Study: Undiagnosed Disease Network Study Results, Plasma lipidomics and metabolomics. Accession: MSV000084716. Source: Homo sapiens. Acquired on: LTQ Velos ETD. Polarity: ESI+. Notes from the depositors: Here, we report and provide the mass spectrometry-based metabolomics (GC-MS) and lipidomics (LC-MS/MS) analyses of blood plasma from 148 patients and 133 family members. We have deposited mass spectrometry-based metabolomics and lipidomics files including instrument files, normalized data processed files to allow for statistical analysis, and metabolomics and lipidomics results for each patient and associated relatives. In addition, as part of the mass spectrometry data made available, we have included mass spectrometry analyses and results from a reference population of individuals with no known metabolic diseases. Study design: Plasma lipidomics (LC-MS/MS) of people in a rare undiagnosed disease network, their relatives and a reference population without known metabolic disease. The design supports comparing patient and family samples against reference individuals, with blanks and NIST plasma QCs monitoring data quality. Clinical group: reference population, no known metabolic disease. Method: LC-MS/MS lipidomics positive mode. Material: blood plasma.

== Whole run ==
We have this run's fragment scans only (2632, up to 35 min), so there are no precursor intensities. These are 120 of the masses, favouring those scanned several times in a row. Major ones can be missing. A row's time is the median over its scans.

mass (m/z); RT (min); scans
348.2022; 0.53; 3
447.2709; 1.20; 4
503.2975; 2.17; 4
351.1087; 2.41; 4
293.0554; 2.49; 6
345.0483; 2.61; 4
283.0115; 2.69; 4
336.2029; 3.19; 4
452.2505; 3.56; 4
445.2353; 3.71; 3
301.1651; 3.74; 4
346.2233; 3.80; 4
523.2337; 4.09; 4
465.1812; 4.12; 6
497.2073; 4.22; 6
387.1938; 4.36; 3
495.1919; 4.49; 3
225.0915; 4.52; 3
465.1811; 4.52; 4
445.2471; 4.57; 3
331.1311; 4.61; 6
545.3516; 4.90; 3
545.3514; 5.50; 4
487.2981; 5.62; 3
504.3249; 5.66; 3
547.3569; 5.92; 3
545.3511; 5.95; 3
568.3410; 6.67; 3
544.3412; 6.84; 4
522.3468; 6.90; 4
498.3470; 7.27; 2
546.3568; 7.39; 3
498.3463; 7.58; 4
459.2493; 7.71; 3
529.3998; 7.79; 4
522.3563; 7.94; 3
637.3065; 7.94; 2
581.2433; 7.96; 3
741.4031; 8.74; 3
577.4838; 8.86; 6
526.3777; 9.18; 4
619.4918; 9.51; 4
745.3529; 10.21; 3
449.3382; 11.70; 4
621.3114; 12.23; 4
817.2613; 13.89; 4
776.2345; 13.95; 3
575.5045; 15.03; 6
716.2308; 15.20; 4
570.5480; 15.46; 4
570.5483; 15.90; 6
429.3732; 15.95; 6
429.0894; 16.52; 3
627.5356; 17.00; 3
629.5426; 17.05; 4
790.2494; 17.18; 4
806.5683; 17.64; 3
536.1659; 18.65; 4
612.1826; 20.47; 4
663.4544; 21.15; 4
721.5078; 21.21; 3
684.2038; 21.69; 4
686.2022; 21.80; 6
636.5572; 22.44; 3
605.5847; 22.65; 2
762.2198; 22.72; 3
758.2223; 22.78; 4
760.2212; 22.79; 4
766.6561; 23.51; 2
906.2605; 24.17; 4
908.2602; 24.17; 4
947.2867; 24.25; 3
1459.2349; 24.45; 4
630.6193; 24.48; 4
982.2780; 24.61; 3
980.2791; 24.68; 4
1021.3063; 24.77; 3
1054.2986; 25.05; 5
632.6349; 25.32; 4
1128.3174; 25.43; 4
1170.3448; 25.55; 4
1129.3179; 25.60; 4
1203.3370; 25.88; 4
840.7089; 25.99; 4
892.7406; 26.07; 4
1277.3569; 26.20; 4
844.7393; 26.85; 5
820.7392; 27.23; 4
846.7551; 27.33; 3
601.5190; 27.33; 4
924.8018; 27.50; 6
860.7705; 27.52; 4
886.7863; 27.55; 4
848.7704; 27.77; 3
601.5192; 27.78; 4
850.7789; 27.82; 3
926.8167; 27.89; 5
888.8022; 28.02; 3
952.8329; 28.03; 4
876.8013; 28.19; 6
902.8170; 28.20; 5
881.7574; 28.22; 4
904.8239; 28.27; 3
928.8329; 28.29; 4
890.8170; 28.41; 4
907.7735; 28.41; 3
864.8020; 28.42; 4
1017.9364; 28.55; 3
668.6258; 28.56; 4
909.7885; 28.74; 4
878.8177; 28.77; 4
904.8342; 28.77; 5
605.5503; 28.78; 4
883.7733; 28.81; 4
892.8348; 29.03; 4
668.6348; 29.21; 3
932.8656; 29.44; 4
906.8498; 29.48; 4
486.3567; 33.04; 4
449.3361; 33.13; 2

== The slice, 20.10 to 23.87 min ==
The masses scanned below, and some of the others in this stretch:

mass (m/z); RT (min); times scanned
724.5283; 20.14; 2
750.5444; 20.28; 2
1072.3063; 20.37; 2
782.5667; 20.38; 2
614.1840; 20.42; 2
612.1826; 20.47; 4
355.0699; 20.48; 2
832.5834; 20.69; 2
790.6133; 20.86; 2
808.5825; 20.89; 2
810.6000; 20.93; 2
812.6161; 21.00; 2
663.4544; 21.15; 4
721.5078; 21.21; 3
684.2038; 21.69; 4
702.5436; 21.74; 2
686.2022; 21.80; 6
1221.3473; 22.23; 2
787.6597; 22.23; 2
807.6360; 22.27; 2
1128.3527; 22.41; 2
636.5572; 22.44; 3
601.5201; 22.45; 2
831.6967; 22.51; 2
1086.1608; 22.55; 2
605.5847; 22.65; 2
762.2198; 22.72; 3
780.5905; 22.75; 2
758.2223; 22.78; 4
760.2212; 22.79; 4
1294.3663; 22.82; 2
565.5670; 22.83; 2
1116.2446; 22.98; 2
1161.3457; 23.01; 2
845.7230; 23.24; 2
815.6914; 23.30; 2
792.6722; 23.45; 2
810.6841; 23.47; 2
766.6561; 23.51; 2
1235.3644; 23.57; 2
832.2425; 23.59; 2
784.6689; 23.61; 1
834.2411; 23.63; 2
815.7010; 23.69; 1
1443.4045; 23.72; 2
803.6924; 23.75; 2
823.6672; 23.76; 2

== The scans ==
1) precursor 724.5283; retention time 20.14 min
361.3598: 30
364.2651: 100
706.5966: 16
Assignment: Best ion formula, uncertain: C41H75NO7P+. Likely class: Glycerophospholipids.

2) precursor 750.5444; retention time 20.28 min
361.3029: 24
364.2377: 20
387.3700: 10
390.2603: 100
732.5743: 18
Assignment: Best ion formula, uncertain: C43H77NO7P+.

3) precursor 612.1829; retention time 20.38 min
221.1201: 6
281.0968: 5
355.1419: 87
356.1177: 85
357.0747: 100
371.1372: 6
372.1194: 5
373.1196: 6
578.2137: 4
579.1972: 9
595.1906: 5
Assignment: Formula candidates: C29H30N3O12+, score 0.12. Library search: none.

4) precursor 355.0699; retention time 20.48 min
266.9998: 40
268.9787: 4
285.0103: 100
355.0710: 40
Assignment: Likely siloxane background ion.

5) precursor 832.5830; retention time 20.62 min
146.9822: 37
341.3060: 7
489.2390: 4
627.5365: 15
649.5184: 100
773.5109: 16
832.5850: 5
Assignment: Losses from the precursor: C3H9N to 773.5109. Tentatively the lipid PC 38:4 (C46H84NO8P, [M+Na]+).

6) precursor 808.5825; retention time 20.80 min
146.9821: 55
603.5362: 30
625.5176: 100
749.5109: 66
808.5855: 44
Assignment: Losses from the precursor: C3H9N to 749.5109. Best ion formula, uncertain: C44H84NNaO8P+.

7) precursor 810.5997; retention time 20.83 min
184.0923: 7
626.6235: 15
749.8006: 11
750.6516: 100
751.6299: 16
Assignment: Best ion formula, uncertain: C46H85NO8P+. Some main peaks are unassigned, so the spectrum may be mixed.

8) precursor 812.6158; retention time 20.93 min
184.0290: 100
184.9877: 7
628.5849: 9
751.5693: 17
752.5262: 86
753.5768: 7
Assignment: Ion formula C46H87NO8P+; adduct and structure open. This scan alone may not settle the call.

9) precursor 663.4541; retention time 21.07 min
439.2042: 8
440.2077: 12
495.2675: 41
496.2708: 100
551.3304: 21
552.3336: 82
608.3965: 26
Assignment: [M+H]+ of C42H63O4P, probably Tris(2,4-di-tert-butylphenyl)phosphate, CC(C)(C)c1ccc(OP(=O)(Oc2ccc(C(C)(C)C)cc2C(C)(C)C)Oc2ccc(C(C)(C)C)cc2C(C)(C)C)c(C(C)(C)C)c1.

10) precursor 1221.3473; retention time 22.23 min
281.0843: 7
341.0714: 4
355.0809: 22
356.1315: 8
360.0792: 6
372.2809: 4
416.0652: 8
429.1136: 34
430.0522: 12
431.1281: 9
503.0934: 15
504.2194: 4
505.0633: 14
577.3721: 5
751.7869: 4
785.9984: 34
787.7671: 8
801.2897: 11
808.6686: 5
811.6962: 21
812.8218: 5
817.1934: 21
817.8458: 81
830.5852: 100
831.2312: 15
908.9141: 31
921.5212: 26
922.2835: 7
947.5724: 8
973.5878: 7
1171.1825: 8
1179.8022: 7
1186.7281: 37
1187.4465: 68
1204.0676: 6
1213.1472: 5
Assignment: Best ion formula, uncertain: C62H61O26+. Some main peaks are unassigned, so the spectrum may be mixed.

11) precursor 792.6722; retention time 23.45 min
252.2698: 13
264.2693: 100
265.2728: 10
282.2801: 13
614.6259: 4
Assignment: Likely the lipid HexCer 42:2;O2 (C48H91NO8, [M+H-H2O]+).

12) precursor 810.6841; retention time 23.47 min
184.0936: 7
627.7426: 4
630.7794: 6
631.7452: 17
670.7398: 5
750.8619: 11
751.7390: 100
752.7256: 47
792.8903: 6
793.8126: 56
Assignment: Ion formula C48H92NO8+; adduct and structure open. This scan alone may not settle the call. Some main peaks are unassigned, so the spectrum may be mixed.

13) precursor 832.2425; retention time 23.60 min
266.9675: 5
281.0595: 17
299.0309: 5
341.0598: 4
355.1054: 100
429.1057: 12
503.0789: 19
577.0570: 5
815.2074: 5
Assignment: Likely siloxane background ion. This scan alone may not settle the call.

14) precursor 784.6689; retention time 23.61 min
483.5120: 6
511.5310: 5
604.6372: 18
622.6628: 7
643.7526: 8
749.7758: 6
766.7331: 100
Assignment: Best ion formula, uncertain: C46H90NO8+. This scan alone may not settle the call. Some main peaks are unassigned, so the spectrum may be mixed.

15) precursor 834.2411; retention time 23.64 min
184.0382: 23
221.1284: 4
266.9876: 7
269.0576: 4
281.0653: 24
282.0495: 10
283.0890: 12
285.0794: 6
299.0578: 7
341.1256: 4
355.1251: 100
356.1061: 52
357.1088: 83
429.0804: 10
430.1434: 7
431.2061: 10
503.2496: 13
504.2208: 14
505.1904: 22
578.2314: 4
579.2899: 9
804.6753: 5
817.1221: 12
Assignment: Likely siloxane background ion. This scan alone may not settle the call.

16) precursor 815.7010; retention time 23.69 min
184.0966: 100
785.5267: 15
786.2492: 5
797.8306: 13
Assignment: Likely the lipid SM 42:1;O2 (C47H95N2O6P, [M+H]+).

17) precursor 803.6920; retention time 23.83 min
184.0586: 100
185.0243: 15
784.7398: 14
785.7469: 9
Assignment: Best ion formula, uncertain: C46H94N2O6P+. The selected precursor is its M+2 isotope peak.

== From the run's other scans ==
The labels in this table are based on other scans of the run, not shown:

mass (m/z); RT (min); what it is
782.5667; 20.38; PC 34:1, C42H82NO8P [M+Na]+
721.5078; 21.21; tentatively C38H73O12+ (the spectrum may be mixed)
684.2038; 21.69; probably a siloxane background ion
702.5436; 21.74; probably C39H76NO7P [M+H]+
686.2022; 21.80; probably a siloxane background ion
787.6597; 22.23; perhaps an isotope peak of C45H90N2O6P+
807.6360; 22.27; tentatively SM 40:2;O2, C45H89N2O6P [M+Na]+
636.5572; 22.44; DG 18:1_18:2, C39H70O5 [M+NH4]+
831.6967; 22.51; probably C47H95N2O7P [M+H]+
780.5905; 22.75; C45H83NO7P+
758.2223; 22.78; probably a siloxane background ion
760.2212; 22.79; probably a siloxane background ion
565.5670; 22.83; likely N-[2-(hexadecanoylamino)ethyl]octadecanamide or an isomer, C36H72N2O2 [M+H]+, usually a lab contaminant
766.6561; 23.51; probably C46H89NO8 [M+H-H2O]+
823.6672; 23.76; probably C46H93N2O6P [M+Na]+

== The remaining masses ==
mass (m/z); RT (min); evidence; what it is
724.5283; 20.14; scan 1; tentatively C41H75NO7P+
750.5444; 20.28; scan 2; tentatively C43H77NO7P+
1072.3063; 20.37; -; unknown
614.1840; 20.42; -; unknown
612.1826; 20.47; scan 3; unknown
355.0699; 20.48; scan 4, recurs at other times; probably a siloxane background ion (perhaps background, or a peak's tail)
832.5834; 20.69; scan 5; tentatively PC 38:4, C46H84NO8P [M+Na]+
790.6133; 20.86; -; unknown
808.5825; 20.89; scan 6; tentatively C44H84NNaO8P+
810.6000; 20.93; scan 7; tentatively C46H85NO8P+ (the spectrum may be mixed)
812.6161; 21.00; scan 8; probably C46H87NO8P+
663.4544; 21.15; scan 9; likely Tris(2,4-di-tert-butylphenyl)phosphate, C42H63O4P [M+H]+, usually a lab contaminant
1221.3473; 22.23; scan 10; tentatively C62H61O26+ (the spectrum may be mixed)
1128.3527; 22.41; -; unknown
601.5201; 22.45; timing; probably [M+H-H2O]+ of the molecule that gives 636.5572 (DG 18:1_18:2)
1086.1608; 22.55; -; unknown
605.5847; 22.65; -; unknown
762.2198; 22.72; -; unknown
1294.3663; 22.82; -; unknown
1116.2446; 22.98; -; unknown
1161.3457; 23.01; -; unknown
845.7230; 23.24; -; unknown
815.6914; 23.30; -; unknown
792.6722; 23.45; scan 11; likely HexCer 42:2;O2, C48H91NO8 [M+H-H2O]+
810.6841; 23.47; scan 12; probably C48H92NO8+ (the spectrum may be mixed)
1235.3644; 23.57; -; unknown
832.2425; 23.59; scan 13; probably a siloxane background ion
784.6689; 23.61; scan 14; tentatively C46H90NO8+ (the spectrum may be mixed)
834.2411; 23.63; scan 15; probably a siloxane background ion
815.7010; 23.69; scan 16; likely SM 42:1;O2, C47H95N2O6P [M+H]+
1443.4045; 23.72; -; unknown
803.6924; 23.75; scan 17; perhaps an isotope peak of C46H94N2O6P+

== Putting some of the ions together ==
- At 22.44 min, 2 masses probably come from one molecule, DG 18:1_18:2 (C39H70O5): 636.5572 [M+NH4]+ and 601.5201 [M+H-H2O]+.